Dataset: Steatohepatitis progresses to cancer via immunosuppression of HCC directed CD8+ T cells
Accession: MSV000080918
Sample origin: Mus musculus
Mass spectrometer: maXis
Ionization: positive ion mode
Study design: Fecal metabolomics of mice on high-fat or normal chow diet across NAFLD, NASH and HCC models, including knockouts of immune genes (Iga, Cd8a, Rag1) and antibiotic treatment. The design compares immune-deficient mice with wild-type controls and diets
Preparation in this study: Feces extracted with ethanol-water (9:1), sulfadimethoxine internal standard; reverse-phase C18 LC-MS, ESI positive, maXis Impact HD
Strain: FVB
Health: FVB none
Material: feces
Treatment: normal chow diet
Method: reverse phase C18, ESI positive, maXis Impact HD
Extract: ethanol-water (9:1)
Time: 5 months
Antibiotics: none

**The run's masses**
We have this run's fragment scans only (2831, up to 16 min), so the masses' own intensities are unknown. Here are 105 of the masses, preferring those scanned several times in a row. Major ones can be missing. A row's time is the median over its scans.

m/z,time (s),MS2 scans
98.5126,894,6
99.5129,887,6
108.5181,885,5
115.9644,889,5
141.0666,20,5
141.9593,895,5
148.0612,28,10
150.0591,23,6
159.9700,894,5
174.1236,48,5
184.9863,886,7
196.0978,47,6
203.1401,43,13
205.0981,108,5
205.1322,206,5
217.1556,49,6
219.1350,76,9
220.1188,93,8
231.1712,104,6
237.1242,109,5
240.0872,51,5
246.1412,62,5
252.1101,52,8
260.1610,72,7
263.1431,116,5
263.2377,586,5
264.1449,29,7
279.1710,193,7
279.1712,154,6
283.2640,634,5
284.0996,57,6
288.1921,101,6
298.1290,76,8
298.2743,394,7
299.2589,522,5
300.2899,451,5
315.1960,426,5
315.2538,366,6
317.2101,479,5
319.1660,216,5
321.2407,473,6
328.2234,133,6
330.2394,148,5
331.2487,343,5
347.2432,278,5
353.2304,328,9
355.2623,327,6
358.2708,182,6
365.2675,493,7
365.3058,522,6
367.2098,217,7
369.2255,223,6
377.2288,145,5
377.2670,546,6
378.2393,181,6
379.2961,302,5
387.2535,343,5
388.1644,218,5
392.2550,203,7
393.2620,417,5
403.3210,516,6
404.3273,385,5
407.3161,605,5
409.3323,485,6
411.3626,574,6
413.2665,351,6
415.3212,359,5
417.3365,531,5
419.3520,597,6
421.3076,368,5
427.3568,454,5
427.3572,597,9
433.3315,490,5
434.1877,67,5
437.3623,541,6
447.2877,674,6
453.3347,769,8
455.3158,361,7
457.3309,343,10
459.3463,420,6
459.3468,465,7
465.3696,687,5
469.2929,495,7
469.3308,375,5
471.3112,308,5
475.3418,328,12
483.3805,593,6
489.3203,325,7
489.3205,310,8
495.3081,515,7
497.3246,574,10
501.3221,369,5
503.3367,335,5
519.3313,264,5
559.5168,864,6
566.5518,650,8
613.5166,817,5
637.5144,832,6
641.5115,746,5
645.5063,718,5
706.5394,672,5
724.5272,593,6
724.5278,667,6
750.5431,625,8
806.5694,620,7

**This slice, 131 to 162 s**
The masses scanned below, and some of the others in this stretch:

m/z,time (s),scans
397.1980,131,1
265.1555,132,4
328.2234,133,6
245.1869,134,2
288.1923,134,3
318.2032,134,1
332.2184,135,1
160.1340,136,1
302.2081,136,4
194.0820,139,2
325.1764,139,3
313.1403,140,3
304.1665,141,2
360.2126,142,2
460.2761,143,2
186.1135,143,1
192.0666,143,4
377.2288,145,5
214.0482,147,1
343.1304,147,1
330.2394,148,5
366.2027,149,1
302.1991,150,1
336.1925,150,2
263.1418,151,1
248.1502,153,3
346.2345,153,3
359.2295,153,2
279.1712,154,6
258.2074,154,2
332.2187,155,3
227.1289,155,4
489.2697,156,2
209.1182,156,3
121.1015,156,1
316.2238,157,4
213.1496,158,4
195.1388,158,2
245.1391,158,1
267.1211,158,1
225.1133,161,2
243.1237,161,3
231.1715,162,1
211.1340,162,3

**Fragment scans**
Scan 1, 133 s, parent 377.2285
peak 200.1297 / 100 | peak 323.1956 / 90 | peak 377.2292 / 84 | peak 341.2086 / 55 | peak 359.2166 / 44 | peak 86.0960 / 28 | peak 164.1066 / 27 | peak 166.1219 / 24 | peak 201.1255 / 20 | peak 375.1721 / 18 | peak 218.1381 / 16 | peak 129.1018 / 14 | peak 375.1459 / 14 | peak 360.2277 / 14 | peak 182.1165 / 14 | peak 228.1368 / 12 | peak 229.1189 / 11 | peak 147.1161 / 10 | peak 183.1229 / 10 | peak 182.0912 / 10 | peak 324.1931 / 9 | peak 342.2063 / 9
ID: Likely formula C17H32N2O7 ([M+H]+, ion C17H33N2O7+). A better scan would help confirm this. (p = 0.75).
Peak formulas, by exact mass: 86.0960 = C5H12N+; 200.1297 = C10H18NO3+ (loss of C7H15NO4); 201.1255 = C9H17N2O3+ (loss of C8H16O4); 229.1189 = C10H17N2O4+ (loss of C7H16O3); 341.2086 = C17H29N2O5+ (loss of 2 H2O); 377.2292 = C17H33N2O7+ precursor

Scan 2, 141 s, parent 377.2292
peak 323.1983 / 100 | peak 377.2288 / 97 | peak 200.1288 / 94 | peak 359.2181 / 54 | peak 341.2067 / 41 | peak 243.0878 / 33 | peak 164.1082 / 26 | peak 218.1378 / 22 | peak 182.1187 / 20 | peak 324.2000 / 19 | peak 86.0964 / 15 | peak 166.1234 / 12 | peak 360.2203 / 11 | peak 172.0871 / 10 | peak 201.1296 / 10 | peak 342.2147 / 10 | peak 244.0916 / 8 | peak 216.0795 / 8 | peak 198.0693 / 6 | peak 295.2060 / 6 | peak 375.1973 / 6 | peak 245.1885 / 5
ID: Likely formula C17H32N2O7 ([M+H]+, ion C17H33N2O7+). (p = 0.76).
Peak formulas, by exact mass: 86.0964 = C5H12N+; 164.1082 = C10H14NO+; 166.1234 = C10H16NO+; 182.1187 = C10H16NO2+ (loss of C7H17NO5); 200.1288 = C10H18NO3+ (loss of C7H15NO4); 245.1885 = C12H25N2O3+ (loss of C5H8O4); 323.1983 = C17H27N2O4+ (loss of 3 H2O); 359.2181 = C17H31N2O6+ (loss of H2O); 377.2288 = C17H33N2O7+ precursor

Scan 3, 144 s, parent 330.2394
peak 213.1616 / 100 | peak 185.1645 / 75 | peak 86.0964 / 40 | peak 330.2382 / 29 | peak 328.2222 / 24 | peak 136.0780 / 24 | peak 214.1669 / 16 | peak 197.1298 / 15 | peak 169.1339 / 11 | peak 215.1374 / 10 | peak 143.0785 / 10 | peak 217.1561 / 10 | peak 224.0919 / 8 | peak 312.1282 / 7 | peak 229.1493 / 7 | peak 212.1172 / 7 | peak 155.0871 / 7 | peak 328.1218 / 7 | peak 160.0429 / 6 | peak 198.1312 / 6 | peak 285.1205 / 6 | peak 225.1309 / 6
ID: Likely formula C16H31N3O4 ([M+H]+, ion C16H32N3O4+). A better scan would help confirm this. (p = 0.76).
Ranked candidates for C16H31N3O4 [M+H]+: Ile-Val-Val, CCC(C)C(N)C(=O)NC(C(=O)NC(C(=O)O)C(C)C)C(C)C, p=0.22; Leu-Val-Val, CC(C)CC(N)C(=O)NC(C(=O)NC(C(=O)O)C(C)C)C(C)C, p=0.09; Val-Ile-Val, CCC(C)C(NC(=O)C(N)C(C)C)C(=O)NC(C(=O)O)C(C)C, p=0.06; Val-Leu-Val, CC(C)CC(NC(=O)C(N)C(C)C)C(=O)NC(C(=O)O)C(C)C, p=0.04; not listed, p=0.59
Peak formulas, by exact mass: 86.0964 = C5H12N+; 155.0871 = C12H11+; 169.1339 = C9H17N2O+ (loss of C7H15NO3); 197.1298 = C10H17N2O2+ (loss of C6H15NO2); 213.1616 = C11H21N2O2+ (loss of C5H11NO2); 217.1561 = C10H21N2O3+ (loss of C6H11NO); 330.2382 = C16H32N3O4+ precursor

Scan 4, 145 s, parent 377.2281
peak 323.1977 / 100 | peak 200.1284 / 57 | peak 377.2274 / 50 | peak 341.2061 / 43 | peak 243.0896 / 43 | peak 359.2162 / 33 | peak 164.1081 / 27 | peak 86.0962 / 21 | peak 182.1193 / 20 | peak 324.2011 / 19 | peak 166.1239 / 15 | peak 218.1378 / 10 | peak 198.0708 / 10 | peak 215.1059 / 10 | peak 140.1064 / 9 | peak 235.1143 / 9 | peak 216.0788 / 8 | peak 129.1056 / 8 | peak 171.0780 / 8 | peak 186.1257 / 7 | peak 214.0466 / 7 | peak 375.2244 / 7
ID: Likely formula C17H32N2O7 ([M+H]+, ion C17H33N2O7+). A better scan would help confirm this. (p = 0.74).
Peak formulas, by exact mass: 86.0962 = C5H12N+; 164.1081 = C10H14NO+; 166.1239 = C10H16NO+; 171.0780 = C7H11N2O3+; 182.1193 = C10H16NO2+ (loss of C7H17NO5); 200.1284 = C10H18NO3+ (loss of C7H15NO4); 323.1977 = C17H27N2O4+ (loss of 3 H2O); 377.2274 = C17H33N2O7+ precursor

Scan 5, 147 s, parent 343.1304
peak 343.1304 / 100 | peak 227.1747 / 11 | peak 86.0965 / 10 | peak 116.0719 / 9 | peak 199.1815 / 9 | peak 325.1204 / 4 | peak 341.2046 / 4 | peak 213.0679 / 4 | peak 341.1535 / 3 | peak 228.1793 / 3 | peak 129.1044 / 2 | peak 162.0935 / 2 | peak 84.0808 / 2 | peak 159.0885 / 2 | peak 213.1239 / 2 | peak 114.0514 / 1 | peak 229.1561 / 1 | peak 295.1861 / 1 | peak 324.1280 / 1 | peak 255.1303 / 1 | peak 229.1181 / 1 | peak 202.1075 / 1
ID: Precursor loses H2O to 325.1204. Small ions: 116.0719 C5H10NO2+, 86.0965 C5H12N+, 84.0808 C5H10N+. Often a marker: 86.0965 (leucine or isoleucine immonium), 84.0808 (lysine or pipecolate immonium); isomers are possible. Formula candidates: C13H24N2NaO5S+, score 0.11. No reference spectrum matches.

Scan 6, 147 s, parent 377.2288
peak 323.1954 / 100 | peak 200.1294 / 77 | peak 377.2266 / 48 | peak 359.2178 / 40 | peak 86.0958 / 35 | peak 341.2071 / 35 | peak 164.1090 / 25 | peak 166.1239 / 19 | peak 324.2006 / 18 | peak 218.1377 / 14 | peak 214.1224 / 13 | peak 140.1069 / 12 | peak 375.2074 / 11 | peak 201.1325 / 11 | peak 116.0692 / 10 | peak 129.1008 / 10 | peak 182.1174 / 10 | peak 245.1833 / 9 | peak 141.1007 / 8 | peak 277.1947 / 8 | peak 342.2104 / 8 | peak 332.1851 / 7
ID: Likely formula C17H32N2O7 ([M+H]+, ion C17H33N2O7+). A better scan would help confirm this. (p = 0.75).
Peak formulas, by exact mass: 140.1069 = C8H14NO+; 166.1239 = C10H16NO+; 200.1294 = C10H18NO3+ (loss of C7H15NO4); 341.2071 = C17H29N2O5+ (loss of 2 H2O); 359.2178 = C17H31N2O6+ (loss of H2O); 377.2266 = C17H33N2O7+ precursor

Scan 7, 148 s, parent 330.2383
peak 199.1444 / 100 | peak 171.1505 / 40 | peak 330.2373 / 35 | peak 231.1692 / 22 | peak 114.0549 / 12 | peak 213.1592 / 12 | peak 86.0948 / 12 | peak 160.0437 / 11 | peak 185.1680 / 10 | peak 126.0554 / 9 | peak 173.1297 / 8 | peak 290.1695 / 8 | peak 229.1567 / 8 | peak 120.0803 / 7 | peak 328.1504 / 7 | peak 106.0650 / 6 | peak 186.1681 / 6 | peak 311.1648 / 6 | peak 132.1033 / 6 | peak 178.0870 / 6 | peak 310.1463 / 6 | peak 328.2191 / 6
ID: Ion formula probably C16H32N3O4+. (p = 0.60).
Peak formulas, by exact mass: 106.0650 = C7H8N+; 114.0549 = C5H8NO2+; 126.0554 = C6H8NO2+; 132.1033 = C6H14NO2+ (loss of C10H18N2O2); 171.1505 = C9H19N2O+ (loss of C7H13NO3); 173.1297 = C8H17N2O2+ (loss of C8H15NO2); 178.0870 = C10H12NO2+; 199.1444 = C10H19N2O2+ (loss of C6H13NO2); 229.1567 = C11H21N2O3+ (loss of C5H11NO); 330.2373 = C16H32N3O4+ precursor

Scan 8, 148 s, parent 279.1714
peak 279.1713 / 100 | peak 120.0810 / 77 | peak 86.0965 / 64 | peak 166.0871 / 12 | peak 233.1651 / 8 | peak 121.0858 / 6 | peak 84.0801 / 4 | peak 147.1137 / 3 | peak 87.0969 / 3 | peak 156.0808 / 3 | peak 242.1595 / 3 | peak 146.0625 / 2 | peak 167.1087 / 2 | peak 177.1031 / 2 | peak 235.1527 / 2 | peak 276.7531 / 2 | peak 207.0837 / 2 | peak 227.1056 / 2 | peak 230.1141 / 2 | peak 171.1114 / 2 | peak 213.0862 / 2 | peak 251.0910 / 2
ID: Tentatively H-Leu-Phe-OH, CC(C)CC(N)C(=O)NC(Cc1ccccc1)C(=O)O or a related isomer (C15H22N2O3, [M+H]+). (p = 0.51).
Peak formulas, by exact mass: 86.0965 = C5H12N+ (loss of C10H11NO3); 120.0810 = C8H10N+ (loss of C7H13NO3); 166.0871 = C9H12NO2+ (loss of C6H11NO); 233.1651 = C14H21N2O+ (loss of CH2O2); 279.1713 = C15H23N2O3+ precursor

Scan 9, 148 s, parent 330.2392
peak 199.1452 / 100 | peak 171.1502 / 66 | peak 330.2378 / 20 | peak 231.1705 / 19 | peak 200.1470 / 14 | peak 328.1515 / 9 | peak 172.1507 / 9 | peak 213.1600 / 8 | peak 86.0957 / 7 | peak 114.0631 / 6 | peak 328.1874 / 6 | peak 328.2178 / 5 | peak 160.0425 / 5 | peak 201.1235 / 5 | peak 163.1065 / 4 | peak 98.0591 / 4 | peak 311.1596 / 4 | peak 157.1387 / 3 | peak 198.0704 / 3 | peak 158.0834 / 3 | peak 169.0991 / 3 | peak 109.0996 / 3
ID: Likely formula C16H31N3O4 ([M+H]+, ion C16H32N3O4+). A better scan would help confirm this. (p = 0.93).
Ranked candidates for C16H31N3O4 [M+H]+: Ile-Val-Val, CCC(C)C(N)C(=O)NC(C(=O)NC(C(=O)O)C(C)C)C(C)C, p=0.07; Leu-Val-Val, CC(C)CC(N)C(=O)NC(C(=O)NC(C(=O)O)C(C)C)C(C)C, p=0.05; not listed, p=0.88
Peak formulas, by exact mass: 171.1502 = C9H19N2O+ (loss of C7H13NO3); 199.1452 = C10H19N2O2+ (loss of C6H13NO2); 201.1235 = C9H17N2O3+ (loss of C7H15NO); 213.1600 = C11H21N2O2+ (loss of C5H11NO2); 231.1705 = C11H23N2O3+ (loss of C5H9NO); 330.2378 = C16H32N3O4+ precursor

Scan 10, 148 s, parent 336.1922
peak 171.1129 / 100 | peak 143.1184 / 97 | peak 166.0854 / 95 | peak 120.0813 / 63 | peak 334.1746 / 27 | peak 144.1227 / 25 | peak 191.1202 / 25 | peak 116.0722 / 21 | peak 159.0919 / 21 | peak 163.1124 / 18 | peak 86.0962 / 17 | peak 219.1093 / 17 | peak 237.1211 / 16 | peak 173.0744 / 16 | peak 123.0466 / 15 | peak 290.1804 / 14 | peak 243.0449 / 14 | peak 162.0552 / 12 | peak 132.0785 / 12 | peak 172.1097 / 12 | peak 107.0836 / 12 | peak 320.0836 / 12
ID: Likely formula C17H25N3O4 ([M+H]+, ion C17H26N3O4+). (p = 0.88).
Ranked candidates for C17H25N3O4 [M+H]+: Gly-Leu-Phe, CC(C)CC(NC(=O)CN)C(=O)NC(Cc1ccccc1)C(=O)O, p=0.28; Ala-Val-Phe, CC(N)C(=O)NC(C(=O)NC(Cc1ccccc1)C(=O)O)C(C)C, p=0.11; Gly-Ile-Phe, CCC(C)C(NC(=O)CN)C(=O)NC(Cc1ccccc1)C(=O)O, p=0.06; Val-Ala-Phe, CC(NC(=O)C(N)C(C)C)C(=O)NC(Cc1ccccc1)C(=O)O, p=0.05; Leu-Gly-Phe, CC(C)CC(N)C(=O)NCC(=O)NC(Cc1ccccc1)C(=O)O, p=0.04; not listed, p=0.46
Peak formulas, by exact mass: 86.0962 = C5H12N+; 120.0813 = C8H10N+; 143.1184 = C7H15N2O+ (loss of C10H11NO3); 159.0919 = C10H11N2+ (loss of C7H15NO4); 162.0552 = C9H8NO2+ (loss of C8H18N2O2); 163.1124 = C11H15O+ (loss of C6H11N3O3); 171.1129 = C8H15N2O2+ (loss of C9H11NO2); 172.1097 = C7H14N3O2+ (loss of C10H12O2)

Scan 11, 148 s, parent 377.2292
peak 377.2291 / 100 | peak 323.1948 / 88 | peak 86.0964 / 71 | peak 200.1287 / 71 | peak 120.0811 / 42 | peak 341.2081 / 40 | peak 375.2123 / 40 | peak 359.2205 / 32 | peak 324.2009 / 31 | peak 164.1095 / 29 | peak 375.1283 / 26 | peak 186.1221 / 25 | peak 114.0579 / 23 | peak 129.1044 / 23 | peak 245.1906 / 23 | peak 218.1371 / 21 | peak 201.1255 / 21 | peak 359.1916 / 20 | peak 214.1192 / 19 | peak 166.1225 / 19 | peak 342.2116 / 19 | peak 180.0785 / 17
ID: Likely formula C17H32N2O7 ([M+H]+, ion C17H33N2O7+). A better scan would help confirm this. (p = 0.75).
Peak formulas, by exact mass: 86.0964 = C5H12N+; 120.0811 = C8H10N+; 166.1225 = C10H16NO+; 180.0785 = C10H12O3+•; 200.1287 = C10H18NO3+ (loss of C7H15NO4); 201.1255 = C9H17N2O3+ (loss of C8H16O4); 341.2081 = C17H29N2O5+ (loss of 2 H2O); 359.2205 = C17H31N2O6+ (loss of H2O); 377.2291 = C17H33N2O7+ precursor

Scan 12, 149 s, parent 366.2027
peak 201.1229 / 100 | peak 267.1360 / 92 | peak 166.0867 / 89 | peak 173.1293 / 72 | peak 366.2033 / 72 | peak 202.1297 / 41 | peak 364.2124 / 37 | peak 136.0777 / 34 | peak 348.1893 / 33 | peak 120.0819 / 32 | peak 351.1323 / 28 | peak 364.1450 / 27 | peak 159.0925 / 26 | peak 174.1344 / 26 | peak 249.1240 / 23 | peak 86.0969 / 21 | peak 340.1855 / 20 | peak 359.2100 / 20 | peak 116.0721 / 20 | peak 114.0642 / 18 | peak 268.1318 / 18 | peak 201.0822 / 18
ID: Likely formula C18H27N3O5 ([M+H]+, ion C18H28N3O5+).

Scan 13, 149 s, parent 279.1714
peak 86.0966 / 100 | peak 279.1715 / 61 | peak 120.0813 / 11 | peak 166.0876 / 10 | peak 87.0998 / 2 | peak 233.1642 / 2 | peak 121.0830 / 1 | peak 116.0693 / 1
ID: Tentatively H-Leu-Phe-OH, CC(C)CC(N)C(=O)NC(Cc1ccccc1)C(=O)O or a related isomer (C15H22N2O3, [M+H]+). (p = 0.52).
Peak formulas, by exact mass: 86.0966 = C5H12N+ (loss of C10H11NO3); 120.0813 = C8H10N+ (loss of C7H13NO3); 166.0876 = C9H12NO2+ (loss of C6H11NO); 279.1715 = C15H23N2O3+ precursor

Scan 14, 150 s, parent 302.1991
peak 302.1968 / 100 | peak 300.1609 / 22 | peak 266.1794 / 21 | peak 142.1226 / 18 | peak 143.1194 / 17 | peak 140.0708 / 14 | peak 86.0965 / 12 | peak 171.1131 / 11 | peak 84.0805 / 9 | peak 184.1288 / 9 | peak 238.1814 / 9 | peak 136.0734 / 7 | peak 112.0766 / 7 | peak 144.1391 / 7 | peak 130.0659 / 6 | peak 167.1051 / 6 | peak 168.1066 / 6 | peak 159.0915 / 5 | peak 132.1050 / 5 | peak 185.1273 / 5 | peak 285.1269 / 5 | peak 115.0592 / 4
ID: Precursor loses 2 H2O to 266.1794. Small ions: 159.0915 C10H11N2+, 144.1391 C8H18NO+, 143.1194 C7H15N2O+, 112.0766 C6H10NO+, 86.0965 C5H12N+, 84.0805 C5H10N+. Often a marker: 159.0915 (tryptophan immonium), 86.0965 (leucine or isoleucine immonium), 84.0805 (lysine or pipecolate immonium); isomers are possible. No confident formula. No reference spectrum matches.

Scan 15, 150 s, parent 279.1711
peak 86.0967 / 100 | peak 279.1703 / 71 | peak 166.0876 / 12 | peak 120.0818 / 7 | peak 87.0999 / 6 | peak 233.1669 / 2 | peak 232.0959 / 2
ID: Tentatively H-Leu-Phe-OH, CC(C)CC(N)C(=O)NC(Cc1ccccc1)C(=O)O or a related isomer (C15H22N2O3, [M+H]+). (p = 0.52).
Peak formulas, by exact mass: 86.0967 = C5H12N+ (loss of C10H11NO3); 120.0818 = C8H10N+ (loss of C7H13NO3); 166.0876 = C9H12NO2+ (loss of C6H11NO); 279.1703 = C15H23N2O3+ precursor

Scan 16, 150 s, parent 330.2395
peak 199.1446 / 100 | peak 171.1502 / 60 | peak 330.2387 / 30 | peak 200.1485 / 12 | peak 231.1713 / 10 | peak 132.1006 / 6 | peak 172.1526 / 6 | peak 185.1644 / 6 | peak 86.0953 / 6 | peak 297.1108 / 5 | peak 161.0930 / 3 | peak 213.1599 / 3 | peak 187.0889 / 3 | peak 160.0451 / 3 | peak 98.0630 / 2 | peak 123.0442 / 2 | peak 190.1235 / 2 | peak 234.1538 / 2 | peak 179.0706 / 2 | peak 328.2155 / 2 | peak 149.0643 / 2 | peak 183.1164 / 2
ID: Likely formula C16H31N3O4 ([M+H]+, ion C16H32N3O4+). (p = 0.96).
Ranked candidates for C16H31N3O4 [M+H]+: Val-Val-Ile, CCC(C)C(NC(=O)C(NC(=O)C(N)C(C)C)C(C)C)C(=O)O, p=0.16; Val-Val-Leu, CC(C)CC(NC(=O)C(NC(=O)C(N)C(C)C)C(C)C)C(=O)O, p=0.12; not listed, p=0.72
Peak formulas, by exact mass: 171.1502 = C9H19N2O+ (loss of C7H13NO3); 199.1446 = C10H19N2O2+ (loss of C6H13NO2); 231.1713 = C11H23N2O3+ (loss of C5H9NO); 330.2387 = C16H32N3O4+ precursor

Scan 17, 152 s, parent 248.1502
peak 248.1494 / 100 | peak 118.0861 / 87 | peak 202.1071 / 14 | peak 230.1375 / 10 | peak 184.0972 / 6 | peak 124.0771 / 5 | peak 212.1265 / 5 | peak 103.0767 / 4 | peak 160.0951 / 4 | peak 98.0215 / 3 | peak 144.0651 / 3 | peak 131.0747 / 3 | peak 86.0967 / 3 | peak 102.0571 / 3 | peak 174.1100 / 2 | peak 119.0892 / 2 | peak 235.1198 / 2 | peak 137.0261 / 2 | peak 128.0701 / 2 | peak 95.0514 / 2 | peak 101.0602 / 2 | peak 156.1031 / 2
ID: Ion formula probably C11H22NO5+. A better scan would help confirm this. (p = 0.81).
Peak formulas, by exact mass: 103.0767 = C5H11O2+ (loss of C6H11NO3); 118.0861 = C5H12NO2+ (loss of C6H10O3); 124.0771 = C7H10NO+; 184.0972 = C9H14NO3+; 248.1494 = C11H22NO5+ precursor

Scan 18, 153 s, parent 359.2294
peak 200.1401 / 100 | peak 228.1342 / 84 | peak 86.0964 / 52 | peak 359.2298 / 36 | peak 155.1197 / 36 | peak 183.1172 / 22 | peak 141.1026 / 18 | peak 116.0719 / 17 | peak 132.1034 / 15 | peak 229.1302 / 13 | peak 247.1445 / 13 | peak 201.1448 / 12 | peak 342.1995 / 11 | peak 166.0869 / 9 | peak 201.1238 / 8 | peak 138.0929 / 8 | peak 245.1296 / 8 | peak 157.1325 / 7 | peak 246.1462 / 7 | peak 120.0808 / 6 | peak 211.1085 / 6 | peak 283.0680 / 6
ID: Tentatively Asn-Leu-Ile, CCC(C)C(NC(=O)C(CC(C)C)NC(=O)C(N)CC(N)=O)C(=O)O or a related isomer (C16H30N4O5, [M+H]+). (p = 0.51).
Peak formulas, by exact mass: 86.0964 = C5H12N+; 116.0719 = C5H10NO2+; 120.0808 = C8H10N+; 132.1034 = C6H14NO2+; 138.0929 = C8H12NO+; 141.1026 = C7H13N2O+; 166.0869 = C9H12NO2+ (loss of C7H19N3O3); 183.1172 = C14H15+; 200.1401 = C9H18N3O2+ (loss of C7H13NO3); 201.1238 = C9H17N2O3+ (loss of C7H14N2O2); 211.1085 = C10H15N2O3+ (loss of C6H16N2O2); 228.1342 = C10H18N3O3+ (loss of C6H13NO2); 229.1302 = C9H17N4O3+ (loss of C7H14O2); 245.1296 = C14H17N2O2+; 246.1462 = C10H20N3O4+ (loss of C6H11NO); 247.1445 = C14H19N2O2+; 359.2298 = C16H31N4O5+ precursor

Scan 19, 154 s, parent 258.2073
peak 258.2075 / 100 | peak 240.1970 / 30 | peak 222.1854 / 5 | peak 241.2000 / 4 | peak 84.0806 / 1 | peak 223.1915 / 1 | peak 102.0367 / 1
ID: Likely formula C14H27NO3 ([M+H]+, ion C14H28NO3+). (p = 0.94).
Ranked candidates for C14H27NO3 [M+H]+: CC1NC(CCCCCCCC(=O)O)CCC1O, p=0.21; not listed, p=0.79
Peak formulas, by exact mass: 84.0806 = C5H10N+ (loss of C9H18O3); 222.1854 = C14H24NO+ (loss of 2 H2O); 240.1970 = C14H26NO2+ (loss of H2O); 258.2075 = C14H28NO3+ precursor

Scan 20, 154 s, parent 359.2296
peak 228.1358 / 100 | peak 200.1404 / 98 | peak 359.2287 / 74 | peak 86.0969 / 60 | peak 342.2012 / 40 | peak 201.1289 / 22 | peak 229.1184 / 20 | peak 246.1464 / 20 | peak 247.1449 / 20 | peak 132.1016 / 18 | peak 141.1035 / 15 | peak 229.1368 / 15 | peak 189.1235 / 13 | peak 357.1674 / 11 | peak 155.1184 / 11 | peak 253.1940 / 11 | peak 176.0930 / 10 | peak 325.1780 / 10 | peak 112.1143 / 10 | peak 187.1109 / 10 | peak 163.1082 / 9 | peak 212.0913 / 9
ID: Likely formula C16H30N4O5 ([M+H]+, ion C16H31N4O5+). (p = 0.99).
Ranked candidates for C16H30N4O5 [M+H]+: Ile-Asn-Leu, CCC(C)C(N)C(=O)NC(CC(N)=O)C(=O)NC(CC(C)C)C(=O)O, p=0.06; Ile-Asn-Ile, CCC(C)C(N)C(=O)NC(CC(N)=O)C(=O)NC(C(=O)O)C(C)CC, p=0.04; Leu-Asn-Ile, CCC(C)C(NC(=O)C(CC(N)=O)NC(=O)C(N)CC(C)C)C(=O)O, p=0.04; not listed, p=0.86
Peak formulas, by exact mass: 86.0969 = C5H12N+; 141.1035 = C7H13N2O+; 155.1184 = C8H15N2O+; 163.1082 = C6H15N2O3+ (loss of C10H16N2O2); 176.0930 = C7H14NO4+ (loss of C9H17N3O); 189.1235 = C8H17N2O3+ (loss of C8H14N2O2); 200.1404 = C9H18N3O2+ (loss of C7H13NO3); 201.1289 = C14H17O+; 228.1358 = C10H18N3O3+ (loss of C6H13NO2); 229.1184 = C10H17N2O4+ (loss of C6H14N2O); 246.1464 = C10H20N3O4+ (loss of C6H11NO); 247.1449 = C14H19N2O2+; 359.2287 = C16H31N4O5+ precursor

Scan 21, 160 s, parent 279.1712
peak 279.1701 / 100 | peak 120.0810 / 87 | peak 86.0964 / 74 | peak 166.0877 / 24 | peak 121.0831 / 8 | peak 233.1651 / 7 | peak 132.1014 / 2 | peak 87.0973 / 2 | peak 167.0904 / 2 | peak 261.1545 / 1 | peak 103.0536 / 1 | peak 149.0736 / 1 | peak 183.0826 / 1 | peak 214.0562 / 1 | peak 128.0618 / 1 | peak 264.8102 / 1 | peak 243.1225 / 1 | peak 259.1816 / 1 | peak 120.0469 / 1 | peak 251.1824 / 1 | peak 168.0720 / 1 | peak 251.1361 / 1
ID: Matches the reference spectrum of H-Leu-Phe-OH. Formula C15H22N2O3, ion [M+H]+, structure CC(C)CC(N)C(=O)NC(Cc1ccccc1)C(=O)O. Ambiguous: H-Phe-Leu-OH (CC(C)CC(NC(=O)C(N)Cc1ccccc1)C(=O)O) fits too.
Peak formulas, by exact mass: 86.0964 = C5H12N+ (loss of C10H11NO3); 120.0810 = C8H10N+ (loss of C7H13NO3); 166.0877 = C9H12NO2+ (loss of C6H11NO); 279.1701 = C15H23N2O3+ precursor

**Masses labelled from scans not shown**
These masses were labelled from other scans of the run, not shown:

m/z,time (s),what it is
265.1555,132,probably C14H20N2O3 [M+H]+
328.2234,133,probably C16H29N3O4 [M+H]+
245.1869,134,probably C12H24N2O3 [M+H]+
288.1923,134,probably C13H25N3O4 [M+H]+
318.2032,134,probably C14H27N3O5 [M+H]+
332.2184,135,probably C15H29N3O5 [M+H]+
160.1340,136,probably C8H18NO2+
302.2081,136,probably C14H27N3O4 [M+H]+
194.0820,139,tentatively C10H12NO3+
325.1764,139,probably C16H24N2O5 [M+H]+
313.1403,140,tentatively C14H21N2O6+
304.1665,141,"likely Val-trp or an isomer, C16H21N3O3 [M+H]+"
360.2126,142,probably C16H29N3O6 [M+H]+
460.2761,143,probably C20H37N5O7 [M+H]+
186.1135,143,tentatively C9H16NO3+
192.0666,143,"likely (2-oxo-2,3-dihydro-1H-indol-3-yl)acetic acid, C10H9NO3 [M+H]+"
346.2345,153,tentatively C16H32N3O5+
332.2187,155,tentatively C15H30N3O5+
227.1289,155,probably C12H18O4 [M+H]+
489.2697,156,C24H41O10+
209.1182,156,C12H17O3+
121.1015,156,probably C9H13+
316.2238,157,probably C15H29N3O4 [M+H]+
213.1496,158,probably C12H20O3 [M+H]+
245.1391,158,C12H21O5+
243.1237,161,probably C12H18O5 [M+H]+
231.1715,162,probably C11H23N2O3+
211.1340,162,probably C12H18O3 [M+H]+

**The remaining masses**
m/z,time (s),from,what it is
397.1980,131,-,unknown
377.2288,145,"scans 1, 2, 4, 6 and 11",probably C17H32N2O7 [M+H]+
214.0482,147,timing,"probably [M+Na]+ of the molecule that gives 192.0666 (likely (2-oxo-2,3-dihydro-1H-indol-3-yl)acetic acid)"
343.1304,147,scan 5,unknown
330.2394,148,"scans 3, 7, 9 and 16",probably C16H31N3O4 [M+H]+
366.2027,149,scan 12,probably C18H27N3O5 [M+H]+
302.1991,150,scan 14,unknown
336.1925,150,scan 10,probably C17H25N3O4 [M+H]+
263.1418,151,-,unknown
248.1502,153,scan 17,tentatively C11H22NO5+
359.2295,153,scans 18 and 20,"tentatively Asn-Leu-Ile or an isomer, C16H30N4O5 [M+H]+"
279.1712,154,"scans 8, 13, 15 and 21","putatively H-Leu-Phe-OH or an isomer, C15H22N2O3 [M+H]+"
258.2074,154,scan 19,probably C14H27NO3 [M+H]+
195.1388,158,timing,probably [M+H-H2O]+ of the molecule that gives 213.1496 (C12H20O3)
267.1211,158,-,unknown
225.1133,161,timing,probably [M+H-H2O]+ of the molecule that gives 243.1237 (C12H18O5)

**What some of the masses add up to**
- At 143 s, 2 masses probably come from one molecule, likely (2-oxo-2,3-dihydro-1H-indol-3-yl)acetic acid (C10H9NO3): 192.0666 [M+H]+ and 214.0482 [M+Na]+.
- At 158 s, 2 masses probably come from one molecule, C12H20O3: 213.1496 [M+H]+ and 195.1388 [M+H-H2O]+.
- At 161 s, 2 masses probably come from one molecule, C12H18O5: 243.1237 [M+H]+ and 225.1133 [M+H-H2O]+.